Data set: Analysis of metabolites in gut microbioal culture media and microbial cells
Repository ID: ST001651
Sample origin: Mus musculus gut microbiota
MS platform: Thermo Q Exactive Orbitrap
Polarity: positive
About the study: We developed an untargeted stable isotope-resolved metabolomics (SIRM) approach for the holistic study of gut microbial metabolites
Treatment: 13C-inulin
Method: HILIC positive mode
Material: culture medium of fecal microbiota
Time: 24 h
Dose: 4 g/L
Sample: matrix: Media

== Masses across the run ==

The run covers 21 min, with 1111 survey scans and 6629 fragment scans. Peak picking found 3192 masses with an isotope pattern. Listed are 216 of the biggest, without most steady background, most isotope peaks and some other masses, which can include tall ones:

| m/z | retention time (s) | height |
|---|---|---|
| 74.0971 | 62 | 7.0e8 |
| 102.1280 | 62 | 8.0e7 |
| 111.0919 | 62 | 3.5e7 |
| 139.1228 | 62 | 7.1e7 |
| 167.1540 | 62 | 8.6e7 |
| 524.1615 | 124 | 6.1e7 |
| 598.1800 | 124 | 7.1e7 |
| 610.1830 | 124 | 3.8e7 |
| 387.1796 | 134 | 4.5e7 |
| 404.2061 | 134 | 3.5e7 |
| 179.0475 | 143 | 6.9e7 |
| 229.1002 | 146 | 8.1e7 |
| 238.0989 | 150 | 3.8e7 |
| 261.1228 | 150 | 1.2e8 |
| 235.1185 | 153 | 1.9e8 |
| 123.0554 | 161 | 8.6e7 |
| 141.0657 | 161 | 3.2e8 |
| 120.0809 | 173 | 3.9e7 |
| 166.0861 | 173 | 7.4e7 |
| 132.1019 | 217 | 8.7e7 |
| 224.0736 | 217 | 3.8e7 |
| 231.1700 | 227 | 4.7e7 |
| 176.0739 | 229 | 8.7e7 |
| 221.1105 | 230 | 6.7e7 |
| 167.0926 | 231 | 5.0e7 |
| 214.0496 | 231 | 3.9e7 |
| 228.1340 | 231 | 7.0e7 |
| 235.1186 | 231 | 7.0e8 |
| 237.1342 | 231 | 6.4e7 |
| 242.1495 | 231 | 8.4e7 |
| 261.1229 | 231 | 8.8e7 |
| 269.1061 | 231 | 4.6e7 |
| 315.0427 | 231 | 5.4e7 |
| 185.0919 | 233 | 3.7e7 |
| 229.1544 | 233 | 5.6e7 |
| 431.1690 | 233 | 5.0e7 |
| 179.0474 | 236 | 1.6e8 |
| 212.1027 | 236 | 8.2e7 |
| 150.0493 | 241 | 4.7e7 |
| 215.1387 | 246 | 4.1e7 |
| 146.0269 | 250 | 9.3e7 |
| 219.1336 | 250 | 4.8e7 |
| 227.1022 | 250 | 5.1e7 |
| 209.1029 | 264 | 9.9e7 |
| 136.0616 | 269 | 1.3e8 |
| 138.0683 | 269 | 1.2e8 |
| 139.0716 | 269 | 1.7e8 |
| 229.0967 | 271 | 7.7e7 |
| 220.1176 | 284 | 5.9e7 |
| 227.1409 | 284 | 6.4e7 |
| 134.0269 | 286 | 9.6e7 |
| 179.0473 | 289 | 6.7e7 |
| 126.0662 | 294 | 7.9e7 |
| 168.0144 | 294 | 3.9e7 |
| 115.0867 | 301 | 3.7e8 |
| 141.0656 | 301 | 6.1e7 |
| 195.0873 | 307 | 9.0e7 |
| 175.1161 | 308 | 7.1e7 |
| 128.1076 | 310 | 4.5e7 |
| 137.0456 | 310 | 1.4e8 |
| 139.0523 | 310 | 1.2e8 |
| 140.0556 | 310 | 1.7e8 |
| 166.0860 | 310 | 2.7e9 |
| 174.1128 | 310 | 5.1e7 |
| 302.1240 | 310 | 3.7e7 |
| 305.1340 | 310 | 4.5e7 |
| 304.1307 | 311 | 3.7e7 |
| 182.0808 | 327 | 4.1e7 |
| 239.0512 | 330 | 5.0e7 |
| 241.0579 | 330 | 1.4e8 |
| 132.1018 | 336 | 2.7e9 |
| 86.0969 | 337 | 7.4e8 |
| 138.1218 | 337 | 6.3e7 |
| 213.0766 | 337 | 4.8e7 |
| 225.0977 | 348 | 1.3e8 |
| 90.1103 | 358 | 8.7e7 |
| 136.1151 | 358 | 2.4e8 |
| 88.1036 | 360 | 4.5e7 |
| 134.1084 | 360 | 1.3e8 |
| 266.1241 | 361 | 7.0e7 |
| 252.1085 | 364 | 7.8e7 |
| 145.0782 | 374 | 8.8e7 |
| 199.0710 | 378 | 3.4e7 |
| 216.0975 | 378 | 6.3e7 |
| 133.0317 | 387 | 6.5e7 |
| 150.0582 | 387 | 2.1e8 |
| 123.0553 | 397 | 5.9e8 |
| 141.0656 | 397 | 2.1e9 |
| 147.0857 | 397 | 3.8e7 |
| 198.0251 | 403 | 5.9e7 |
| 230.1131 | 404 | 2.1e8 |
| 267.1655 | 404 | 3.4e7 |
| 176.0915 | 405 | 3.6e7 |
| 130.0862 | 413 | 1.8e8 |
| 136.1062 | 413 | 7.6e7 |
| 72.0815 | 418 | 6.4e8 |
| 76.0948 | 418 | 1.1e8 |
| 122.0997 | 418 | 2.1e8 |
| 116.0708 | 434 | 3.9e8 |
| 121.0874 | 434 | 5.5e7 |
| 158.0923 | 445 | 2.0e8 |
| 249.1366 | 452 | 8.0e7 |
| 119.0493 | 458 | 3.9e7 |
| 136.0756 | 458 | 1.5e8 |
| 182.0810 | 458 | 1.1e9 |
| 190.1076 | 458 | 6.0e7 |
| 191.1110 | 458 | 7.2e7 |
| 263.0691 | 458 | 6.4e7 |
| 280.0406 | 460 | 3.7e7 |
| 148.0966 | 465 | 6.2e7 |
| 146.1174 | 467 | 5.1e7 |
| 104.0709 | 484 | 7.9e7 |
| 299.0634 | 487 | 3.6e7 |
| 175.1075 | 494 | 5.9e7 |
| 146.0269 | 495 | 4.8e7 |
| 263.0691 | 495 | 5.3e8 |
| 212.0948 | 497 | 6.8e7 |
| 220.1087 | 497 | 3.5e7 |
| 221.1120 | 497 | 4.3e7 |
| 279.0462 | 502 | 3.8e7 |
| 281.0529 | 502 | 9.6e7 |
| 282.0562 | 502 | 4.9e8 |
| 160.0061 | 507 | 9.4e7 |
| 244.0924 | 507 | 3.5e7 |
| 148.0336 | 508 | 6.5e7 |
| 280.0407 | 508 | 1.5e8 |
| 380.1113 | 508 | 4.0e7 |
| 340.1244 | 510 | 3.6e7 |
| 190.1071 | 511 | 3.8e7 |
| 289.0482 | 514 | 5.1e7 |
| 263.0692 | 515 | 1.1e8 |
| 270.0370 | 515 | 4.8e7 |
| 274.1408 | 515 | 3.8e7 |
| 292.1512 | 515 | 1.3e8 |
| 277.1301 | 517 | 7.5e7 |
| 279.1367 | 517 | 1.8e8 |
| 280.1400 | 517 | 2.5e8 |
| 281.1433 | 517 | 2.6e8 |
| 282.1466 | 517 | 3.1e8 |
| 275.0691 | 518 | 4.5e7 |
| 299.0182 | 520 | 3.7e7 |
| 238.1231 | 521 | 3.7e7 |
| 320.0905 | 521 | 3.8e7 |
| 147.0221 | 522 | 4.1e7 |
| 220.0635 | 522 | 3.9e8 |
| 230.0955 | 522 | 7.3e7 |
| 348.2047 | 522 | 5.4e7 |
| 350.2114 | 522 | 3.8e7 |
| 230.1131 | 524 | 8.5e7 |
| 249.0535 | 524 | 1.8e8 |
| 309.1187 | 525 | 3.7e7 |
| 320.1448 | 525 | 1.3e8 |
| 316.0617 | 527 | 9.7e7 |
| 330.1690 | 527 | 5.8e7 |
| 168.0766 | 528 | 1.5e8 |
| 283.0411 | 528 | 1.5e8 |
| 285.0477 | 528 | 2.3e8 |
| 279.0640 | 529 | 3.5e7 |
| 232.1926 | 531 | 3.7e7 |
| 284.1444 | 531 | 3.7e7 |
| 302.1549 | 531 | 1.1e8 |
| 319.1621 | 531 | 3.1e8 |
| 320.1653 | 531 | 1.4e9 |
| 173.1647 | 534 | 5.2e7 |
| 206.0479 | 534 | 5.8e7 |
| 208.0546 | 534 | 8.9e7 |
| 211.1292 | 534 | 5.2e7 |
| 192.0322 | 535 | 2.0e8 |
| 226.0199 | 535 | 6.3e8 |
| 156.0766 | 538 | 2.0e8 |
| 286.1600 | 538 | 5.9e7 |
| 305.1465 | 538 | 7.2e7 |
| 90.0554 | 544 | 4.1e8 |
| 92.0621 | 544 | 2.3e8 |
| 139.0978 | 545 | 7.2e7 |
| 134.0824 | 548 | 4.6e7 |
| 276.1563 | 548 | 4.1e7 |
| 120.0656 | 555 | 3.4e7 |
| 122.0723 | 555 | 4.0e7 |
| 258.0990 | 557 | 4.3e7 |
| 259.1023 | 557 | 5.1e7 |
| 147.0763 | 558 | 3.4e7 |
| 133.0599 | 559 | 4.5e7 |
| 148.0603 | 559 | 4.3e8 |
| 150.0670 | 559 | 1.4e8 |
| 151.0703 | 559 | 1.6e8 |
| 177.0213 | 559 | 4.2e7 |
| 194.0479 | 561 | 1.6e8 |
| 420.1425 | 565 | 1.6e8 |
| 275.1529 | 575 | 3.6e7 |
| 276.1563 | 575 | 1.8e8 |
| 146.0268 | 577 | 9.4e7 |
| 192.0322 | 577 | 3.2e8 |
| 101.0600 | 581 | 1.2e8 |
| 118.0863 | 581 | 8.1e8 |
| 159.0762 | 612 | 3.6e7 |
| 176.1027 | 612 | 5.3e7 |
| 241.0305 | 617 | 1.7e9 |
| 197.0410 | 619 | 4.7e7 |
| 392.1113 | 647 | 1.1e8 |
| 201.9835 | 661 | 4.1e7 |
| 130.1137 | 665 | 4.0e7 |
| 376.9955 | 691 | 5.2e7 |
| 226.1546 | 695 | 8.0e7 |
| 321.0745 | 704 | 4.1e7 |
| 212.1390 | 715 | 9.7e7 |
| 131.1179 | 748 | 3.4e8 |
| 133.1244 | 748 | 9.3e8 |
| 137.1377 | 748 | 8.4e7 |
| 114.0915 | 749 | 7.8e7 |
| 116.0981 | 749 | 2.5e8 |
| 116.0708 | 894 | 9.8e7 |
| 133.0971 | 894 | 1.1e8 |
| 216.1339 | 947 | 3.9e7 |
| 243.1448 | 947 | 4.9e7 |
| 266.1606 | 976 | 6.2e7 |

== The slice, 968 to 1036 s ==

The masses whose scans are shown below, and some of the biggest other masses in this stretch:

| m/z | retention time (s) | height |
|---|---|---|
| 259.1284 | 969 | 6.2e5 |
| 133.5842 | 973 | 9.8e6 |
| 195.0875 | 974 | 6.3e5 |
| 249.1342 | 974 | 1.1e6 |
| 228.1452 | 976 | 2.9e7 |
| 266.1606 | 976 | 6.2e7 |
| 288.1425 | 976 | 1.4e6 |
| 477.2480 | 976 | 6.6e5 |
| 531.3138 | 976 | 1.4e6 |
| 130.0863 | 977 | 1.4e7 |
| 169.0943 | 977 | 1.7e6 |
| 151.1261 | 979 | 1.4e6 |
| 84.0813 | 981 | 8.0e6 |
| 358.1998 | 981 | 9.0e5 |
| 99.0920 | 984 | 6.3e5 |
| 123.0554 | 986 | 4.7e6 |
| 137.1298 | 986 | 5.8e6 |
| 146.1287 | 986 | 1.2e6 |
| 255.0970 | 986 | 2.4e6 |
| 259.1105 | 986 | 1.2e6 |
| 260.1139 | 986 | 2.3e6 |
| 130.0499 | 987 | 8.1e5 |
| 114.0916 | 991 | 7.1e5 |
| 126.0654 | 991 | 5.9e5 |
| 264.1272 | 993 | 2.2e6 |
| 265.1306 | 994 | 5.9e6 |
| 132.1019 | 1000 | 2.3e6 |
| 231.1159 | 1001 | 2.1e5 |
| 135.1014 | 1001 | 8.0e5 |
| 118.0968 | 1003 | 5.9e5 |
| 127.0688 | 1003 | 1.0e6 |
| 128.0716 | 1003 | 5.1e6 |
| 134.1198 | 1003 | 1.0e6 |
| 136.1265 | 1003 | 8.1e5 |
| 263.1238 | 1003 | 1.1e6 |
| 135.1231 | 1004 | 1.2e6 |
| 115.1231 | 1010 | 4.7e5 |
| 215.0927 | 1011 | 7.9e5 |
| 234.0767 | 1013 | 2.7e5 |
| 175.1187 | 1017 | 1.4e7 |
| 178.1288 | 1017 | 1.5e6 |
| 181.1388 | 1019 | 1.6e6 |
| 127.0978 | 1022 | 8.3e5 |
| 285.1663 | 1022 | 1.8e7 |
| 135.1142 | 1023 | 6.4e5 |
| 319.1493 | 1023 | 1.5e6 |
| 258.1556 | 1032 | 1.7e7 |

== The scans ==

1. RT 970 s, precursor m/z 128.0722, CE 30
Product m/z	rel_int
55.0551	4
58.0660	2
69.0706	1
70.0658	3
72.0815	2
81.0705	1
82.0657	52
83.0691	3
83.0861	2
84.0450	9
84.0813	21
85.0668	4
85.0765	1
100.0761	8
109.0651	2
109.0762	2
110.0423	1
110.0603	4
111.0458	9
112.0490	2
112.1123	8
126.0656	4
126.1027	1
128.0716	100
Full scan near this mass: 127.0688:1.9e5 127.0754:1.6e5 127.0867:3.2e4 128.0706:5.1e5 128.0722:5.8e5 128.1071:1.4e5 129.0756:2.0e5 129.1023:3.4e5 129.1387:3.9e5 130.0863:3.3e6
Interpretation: Small ions: 110.0603 C6H8NO+, 100.0761 C5H10NO+, 84.0813 C5H10N+, 84.0450 C4H6NO+, 82.0657 C5H8N+. Possible markers: 84.0813 (lysine or pipecolate immonium), 84.0450 (glutamate or glutamine fragment). No formula scored well. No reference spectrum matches. The spectrum may be mixed.

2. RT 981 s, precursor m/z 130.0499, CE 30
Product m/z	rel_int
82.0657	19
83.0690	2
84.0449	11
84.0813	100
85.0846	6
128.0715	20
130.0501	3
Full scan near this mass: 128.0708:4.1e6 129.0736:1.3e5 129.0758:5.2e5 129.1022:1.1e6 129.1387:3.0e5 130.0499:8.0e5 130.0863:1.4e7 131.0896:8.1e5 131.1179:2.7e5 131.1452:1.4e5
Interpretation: Ion C5H8NO3+, likely [M+H]+ of C5H7NO3; structure open. Some main peaks are unassigned, so the spectrum may be mixed. The spectrum may be mixed.

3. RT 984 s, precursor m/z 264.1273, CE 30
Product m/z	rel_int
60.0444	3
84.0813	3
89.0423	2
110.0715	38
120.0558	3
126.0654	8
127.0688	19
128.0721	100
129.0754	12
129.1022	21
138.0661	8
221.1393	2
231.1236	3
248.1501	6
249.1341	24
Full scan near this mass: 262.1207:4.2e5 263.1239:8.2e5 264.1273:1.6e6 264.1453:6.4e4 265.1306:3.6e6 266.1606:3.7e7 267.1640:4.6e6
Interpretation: Small ions: 110.0715 C5H8N3+. Possible markers: 110.0715 (histidine immonium). No formula scored well. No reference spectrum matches.

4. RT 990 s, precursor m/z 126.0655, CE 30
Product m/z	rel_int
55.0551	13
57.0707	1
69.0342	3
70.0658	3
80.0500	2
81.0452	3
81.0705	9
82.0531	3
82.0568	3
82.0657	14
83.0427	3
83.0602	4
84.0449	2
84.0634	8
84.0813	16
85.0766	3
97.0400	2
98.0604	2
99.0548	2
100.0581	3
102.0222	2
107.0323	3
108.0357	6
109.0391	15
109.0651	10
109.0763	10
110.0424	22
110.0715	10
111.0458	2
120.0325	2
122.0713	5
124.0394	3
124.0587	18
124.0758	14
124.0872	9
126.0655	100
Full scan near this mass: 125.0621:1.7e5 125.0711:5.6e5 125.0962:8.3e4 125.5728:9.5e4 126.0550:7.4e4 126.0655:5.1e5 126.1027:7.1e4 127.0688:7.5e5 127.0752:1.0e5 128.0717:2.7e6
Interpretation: Neutral losses: NH3 to 109.0391, HCN to 99.0548, HNCO to 83.0602, CH3NO to 81.0452. Small ions: 110.0715 C5H8N3+, 109.0391 C5H5N2O+, 99.0548 C4H7N2O+, 98.0604 C5H8NO+, 97.0400 C4H5N2O+, 84.0449 C4H6NO+, 83.0602 C4H7N2+, 82.0657 C5H8N+, 81.0452 C4H5N2+, 80.0500 C5H6N+, 70.0658 C4H8N+, 69.0342 C4H5O+. Possible markers: 110.0715 (histidine immonium). No formula scored well. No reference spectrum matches.

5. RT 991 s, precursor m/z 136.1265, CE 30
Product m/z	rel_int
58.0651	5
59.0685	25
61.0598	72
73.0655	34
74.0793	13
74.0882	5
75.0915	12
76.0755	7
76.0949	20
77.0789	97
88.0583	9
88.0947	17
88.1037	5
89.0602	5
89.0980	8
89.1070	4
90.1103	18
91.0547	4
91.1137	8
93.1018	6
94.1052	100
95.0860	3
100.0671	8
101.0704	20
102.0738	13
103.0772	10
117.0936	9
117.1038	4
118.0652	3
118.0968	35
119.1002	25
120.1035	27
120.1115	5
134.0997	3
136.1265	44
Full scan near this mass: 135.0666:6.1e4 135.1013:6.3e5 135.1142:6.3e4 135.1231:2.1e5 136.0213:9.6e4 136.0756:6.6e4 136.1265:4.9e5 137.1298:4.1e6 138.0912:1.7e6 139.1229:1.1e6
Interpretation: Neutral losses: NH3 to 119.1002. No formula scored well. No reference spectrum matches.

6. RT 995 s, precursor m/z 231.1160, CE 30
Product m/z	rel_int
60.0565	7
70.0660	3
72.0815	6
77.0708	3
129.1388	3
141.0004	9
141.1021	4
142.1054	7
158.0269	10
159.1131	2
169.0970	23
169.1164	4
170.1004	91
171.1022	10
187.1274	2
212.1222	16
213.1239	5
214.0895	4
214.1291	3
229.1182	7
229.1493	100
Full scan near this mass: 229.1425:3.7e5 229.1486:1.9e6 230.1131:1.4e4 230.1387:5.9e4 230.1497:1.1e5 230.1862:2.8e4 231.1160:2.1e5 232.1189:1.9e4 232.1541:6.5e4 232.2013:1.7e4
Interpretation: Tentative composition C10H17N2O4+. The selected precursor is its M+2 isotope peak.

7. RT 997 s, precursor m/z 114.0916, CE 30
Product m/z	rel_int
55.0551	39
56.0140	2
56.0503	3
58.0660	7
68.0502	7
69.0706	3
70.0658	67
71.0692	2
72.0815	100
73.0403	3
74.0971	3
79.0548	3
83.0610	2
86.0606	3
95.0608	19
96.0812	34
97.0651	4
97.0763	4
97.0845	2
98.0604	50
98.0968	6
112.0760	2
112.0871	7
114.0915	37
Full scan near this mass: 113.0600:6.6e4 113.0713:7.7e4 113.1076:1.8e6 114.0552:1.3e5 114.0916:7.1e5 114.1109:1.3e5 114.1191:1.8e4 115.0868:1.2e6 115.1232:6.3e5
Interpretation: Ion C6H12NO+, likely [M+H]+ of C6H11NO; structure open.
Peak assignments: 55.0551: C4H7+ (loss of C2H5NO) | 58.0660: C3H8N+ (loss of C3H4O) | 68.0502: C4H6N+ (loss of C2H6O) | 70.0658: C4H8N+ (loss of C2H4O) | 72.0815: C4H10N+ (loss of C2H2O) | 96.0812: C6H10N+ (loss of H2O) | 98.0604: C5H8NO+ (loss of CH4) | 114.0915: C6H12NO+ (precursor)

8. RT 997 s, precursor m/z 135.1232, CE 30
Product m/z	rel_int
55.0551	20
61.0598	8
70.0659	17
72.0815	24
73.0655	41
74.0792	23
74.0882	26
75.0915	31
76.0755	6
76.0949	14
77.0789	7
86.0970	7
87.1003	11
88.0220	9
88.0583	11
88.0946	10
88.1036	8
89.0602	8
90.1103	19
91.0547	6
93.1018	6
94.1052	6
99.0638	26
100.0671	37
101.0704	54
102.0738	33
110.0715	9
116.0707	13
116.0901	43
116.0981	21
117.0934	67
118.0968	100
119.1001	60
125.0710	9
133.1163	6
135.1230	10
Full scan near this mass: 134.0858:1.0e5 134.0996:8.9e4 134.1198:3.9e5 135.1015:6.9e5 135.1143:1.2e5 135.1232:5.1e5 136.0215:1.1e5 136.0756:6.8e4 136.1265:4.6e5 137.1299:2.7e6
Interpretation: Neutral losses: NH3 to 118.0968. Small ions: 76.0755 C3H10NO+, 75.0915 C3H11N2+. No formula scored well. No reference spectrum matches. The spectrum may be mixed.

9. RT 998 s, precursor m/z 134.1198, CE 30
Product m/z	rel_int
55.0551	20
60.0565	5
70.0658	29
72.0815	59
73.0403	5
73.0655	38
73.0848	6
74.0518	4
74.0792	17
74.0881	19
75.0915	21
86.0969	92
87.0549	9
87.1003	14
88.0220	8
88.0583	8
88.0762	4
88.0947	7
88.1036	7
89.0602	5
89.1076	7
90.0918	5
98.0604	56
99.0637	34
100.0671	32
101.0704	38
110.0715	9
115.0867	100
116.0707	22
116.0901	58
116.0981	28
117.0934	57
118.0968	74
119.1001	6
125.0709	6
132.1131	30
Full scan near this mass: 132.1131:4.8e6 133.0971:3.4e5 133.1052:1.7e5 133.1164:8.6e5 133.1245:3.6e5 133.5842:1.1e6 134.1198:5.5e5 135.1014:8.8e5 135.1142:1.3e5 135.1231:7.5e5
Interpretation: Composition C5H14N3O+; not identified further. The selected precursor is its M+2 isotope peak. The spectrum may be mixed.

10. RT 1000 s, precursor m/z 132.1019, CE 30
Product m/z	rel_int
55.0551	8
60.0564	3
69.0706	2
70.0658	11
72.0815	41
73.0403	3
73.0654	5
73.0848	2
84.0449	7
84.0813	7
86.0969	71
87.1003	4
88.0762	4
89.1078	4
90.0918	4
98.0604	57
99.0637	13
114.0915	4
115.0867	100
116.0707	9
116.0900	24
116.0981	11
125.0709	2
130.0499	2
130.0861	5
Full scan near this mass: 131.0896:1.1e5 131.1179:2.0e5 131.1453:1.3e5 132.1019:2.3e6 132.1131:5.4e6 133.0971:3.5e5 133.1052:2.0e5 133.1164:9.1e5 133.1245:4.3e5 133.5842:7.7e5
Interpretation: Ion C6H14NO2+, likely [M+H]+ of C6H13NO2; structure open. Class: Carboxylic acids and derivatives. The spectrum may be mixed.
Peak assignments: 55.0551: C4H7+ (loss of C2H7NO2) | 70.0658: C4H8N+ (loss of C2H6O2) | 72.0815: C4H10N+ (loss of C2H4O2) | 73.0654: C4H9O+ (loss of C2H5NO) | 84.0449: C4H6NO+ | 84.0813: C5H10N+ (loss of CH4O2) | 86.0969: C5H12N+ (loss of CH2O2) | 90.0918: C4H12NO+ (loss of C2H2O) | 98.0604: C5H8NO+ | 114.0915: C6H12NO+ (loss of H2O) | 116.0707: C5H10NO2+ (loss of CH4)

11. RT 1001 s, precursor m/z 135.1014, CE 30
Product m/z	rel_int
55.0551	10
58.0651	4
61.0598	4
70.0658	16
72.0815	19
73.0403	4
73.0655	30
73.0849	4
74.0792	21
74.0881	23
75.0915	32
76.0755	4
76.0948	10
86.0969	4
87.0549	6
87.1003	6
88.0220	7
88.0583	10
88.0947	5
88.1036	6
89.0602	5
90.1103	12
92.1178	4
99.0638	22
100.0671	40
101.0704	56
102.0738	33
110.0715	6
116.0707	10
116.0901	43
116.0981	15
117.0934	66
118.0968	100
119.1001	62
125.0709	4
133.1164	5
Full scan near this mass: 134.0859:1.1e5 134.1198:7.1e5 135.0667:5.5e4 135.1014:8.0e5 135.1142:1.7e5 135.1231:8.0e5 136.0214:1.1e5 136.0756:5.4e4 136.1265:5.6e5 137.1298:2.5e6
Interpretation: Small ions: 89.0602 C4H9O2+, 75.0915 C3H11N2+, 73.0655 C4H9O+, 72.0815 C4H10N+, 70.0658 C4H8N+. Possible markers: 70.0658 (proline immonium). No formula scored well. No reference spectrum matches. The spectrum may be mixed.

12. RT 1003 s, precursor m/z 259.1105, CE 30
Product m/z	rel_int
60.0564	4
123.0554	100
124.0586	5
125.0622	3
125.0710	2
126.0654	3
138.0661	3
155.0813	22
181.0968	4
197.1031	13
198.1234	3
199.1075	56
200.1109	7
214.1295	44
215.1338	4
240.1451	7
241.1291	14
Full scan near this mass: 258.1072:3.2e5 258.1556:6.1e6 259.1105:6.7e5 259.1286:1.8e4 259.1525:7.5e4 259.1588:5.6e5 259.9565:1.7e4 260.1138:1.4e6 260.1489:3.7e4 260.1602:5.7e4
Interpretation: Small ions: 155.0813 C7H11N2O2+, 123.0554 C6H7N2O+. No formula scored well. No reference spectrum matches. The spectrum may be mixed.

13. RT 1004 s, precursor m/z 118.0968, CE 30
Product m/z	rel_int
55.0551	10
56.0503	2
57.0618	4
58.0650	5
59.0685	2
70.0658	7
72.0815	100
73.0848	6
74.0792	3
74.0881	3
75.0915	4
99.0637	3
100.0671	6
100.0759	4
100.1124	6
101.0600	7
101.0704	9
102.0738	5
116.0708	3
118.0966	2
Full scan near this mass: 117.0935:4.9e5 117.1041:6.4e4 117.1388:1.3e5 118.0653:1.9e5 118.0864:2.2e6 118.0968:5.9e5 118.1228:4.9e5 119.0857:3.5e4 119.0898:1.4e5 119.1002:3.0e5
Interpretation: Small ions: 101.0704 C4H9N2O+, 72.0815 C4H10N+, 70.0658 C4H8N+, 58.0650 C3H8N+. No formula scored well. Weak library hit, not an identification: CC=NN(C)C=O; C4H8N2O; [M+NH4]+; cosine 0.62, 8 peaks. The spectrum may be mixed.

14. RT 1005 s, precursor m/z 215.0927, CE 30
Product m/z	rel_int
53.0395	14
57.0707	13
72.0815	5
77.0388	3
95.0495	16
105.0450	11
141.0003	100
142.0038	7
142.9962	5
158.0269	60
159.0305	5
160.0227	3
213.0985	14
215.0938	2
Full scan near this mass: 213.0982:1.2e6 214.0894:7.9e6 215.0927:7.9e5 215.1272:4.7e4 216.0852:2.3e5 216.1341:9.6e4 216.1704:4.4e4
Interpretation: Neutral losses: C6H10O5 to 53.0395. Small ions: 105.0450 C6H5N2+, 95.0495 C6H7O+. No formula scored well. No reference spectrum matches.

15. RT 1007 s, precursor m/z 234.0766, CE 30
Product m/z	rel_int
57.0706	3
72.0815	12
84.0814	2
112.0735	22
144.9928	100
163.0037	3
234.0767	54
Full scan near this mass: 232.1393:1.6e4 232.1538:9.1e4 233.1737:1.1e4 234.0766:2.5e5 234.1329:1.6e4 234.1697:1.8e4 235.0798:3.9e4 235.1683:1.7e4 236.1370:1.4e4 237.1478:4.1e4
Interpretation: Ion C7H17NNaO4S+, likely [M+Na]+ of C7H17NO4S; structure open. Class: Organic sulfonic acids and derivatives.
Peak assignments: 72.0815: C4H10N+ (loss of C3H7NaO4S) | 112.0735: C4H11NNaO+ (loss of C3H6O3S) | 144.9928: C3H6NaO3S+ (loss of C4H11NO) | 234.0767: C7H17NNaO4S+ (precursor)
Candidates for C7H17NO4S [M+Na]+, with the chance of each: C[N+](C)(CCO)CCCS(=O)(=O)[O-], p=40% | CCN(CCO)CCCS(=O)(=O)O (in silico), p=4% | not listed, p=56%

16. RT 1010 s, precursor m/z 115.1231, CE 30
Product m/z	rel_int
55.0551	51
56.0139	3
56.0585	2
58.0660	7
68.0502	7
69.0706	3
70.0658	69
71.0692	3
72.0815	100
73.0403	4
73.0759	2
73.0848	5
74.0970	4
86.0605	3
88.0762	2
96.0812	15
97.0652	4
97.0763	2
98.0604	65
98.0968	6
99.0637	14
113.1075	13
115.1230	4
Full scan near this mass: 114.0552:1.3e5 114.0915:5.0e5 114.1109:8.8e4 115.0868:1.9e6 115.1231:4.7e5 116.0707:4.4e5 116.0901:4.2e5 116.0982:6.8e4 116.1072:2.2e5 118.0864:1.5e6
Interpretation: Composition C6H15N2+; not identified further.
Peak assignments: 55.0551: C4H7+ (loss of C2H8N2) | 58.0660: C3H8N+ (loss of C3H7N) | 70.0658: C4H8N+ (loss of C2H7N) | 72.0815: C4H10N+ (loss of C2H5N) | 98.0968: C6H12N+ (loss of NH3) | 115.1230: C6H15N2+ (precursor)

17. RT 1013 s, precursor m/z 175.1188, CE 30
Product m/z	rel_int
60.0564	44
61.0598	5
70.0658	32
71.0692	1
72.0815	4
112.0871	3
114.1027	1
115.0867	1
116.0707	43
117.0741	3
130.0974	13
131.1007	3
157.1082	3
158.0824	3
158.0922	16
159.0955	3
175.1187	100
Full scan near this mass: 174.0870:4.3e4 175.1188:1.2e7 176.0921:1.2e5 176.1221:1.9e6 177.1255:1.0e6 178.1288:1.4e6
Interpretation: Putatively Arginine (C6H14N4O2, [M+H]+): N=C(N)NCCCC(N)C(=O)O. Belongs to Carboxylic acids and derivatives.
Peak assignments: 70.0658: C4H8N+ (loss of C2H7N3O2) | 72.0815: C4H10N+ (loss of C2H5N3O2) | 112.0871: C5H10N3+ (loss of CH5NO2) | 114.1027: C5H12N3+ (loss of CH3NO2) | 115.0867: C5H11N2O+ (loss of CH4N2O) | 116.0707: C5H10NO2+ (loss of CH5N3) | 130.0974: C5H12N3O+ (loss of CH3NO) | 157.1082: C6H13N4O+ (loss of H2O) | 158.0922: C6H12N3O2+ (loss of NH3) | 175.1187: C6H15N4O2+ (precursor)

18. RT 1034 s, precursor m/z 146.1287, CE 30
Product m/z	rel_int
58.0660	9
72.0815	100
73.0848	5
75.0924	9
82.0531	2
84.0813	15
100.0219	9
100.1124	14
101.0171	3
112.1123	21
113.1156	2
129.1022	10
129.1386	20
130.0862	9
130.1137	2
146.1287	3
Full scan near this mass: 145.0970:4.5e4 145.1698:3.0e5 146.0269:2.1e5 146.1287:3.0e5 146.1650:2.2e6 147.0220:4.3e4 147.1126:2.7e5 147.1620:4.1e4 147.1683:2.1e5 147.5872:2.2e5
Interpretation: Ion C6H16N3O+, likely [M+H]+ of C6H15N3O; structure open.
Peak assignments: 58.0660: C3H8N+ (loss of C3H8N2O) | 72.0815: C4H10N+ (loss of C2H6N2O) | 75.0924: C3H11N2+ (loss of C3H5NO) | 84.0813: C5H10N+ (loss of CH6N2O) | 129.1022: C6H13N2O+ (loss of NH3) | 146.1287: C6H16N3O+ (precursor)
Candidates for C6H15N3O [M+H]+, with the chance of each: 2-amino-N-(4-aminobutyl)acetamide, NCCCCNC(=O)CN, p=23% | 2-(4-aminobutylamino)acetamide, NCCCCNCC(N)=O, p=16% | not listed, p=61%

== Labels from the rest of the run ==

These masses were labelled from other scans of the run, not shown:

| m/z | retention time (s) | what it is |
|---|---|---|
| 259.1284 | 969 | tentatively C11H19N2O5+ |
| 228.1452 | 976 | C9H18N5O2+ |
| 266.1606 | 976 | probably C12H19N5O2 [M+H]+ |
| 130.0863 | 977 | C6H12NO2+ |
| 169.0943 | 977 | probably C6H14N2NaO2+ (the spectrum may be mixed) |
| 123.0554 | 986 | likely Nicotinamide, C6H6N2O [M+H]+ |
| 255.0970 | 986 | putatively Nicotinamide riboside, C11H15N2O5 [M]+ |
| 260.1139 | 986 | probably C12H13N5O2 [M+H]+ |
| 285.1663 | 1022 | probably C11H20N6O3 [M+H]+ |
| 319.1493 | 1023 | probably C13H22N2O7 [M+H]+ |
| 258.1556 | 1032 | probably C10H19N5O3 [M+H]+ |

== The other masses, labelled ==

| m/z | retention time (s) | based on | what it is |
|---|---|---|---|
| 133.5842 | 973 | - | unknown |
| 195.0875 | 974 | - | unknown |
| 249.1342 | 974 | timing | probably [M+H-NH3]+ of the molecule that gives 266.1606 (C12H19N5O2) |
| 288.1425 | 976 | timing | probably [M+Na]+ of the molecule that gives 266.1606 (C12H19N5O2) |
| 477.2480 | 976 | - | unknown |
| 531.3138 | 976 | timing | probably [2M+H]+ of the molecule that gives 266.1606 (C12H19N5O2) |
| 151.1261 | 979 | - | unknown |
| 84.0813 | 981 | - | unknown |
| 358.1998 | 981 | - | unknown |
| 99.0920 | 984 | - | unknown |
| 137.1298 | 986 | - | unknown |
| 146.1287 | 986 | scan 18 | probably C6H15N3O [M+H]+ |
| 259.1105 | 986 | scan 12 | unknown |
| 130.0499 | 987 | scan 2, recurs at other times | probably C5H7NO3 [M+H]+ (the spectrum may be mixed) (perhaps background, or a peak's tail) |
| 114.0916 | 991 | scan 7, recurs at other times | probably C6H11NO [M+H]+ (perhaps background, or a peak's tail) |
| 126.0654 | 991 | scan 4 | unknown |
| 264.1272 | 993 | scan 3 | unknown |
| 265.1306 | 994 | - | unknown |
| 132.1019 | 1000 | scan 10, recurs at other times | probably C6H13NO2 [M+H]+ (the spectrum may be mixed) (perhaps background, or a peak's tail) |
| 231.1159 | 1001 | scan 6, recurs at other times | perhaps an isotope peak of C10H17N2O4+ (perhaps background, or a peak's tail) |
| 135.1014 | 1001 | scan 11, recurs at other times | unknown (perhaps background, or a peak's tail) |
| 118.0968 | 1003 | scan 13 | unknown |
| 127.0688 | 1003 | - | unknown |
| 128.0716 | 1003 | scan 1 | unknown |
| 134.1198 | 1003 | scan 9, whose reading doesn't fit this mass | unknown |
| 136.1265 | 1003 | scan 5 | unknown |
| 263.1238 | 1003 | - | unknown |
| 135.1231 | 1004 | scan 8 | unknown |
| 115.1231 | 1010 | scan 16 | C6H15N2+ |
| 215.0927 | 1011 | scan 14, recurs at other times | unknown (perhaps background, or a peak's tail) |
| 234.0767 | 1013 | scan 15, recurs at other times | probably C7H17NO4S [M+Na]+ (perhaps background, or a peak's tail) |
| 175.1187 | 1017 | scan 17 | putatively Arginine, C6H14N4O2 [M+H]+ |
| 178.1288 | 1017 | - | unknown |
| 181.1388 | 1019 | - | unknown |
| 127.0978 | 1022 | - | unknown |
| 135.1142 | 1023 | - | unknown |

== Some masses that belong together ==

- At 976 s, 4 masses probably come from one molecule, C12H19N5O2: 266.1606 [M+H]+, 288.1425 [M+Na]+, 531.3138 [2M+H]+ and 249.1342 [M+H-NH3]+.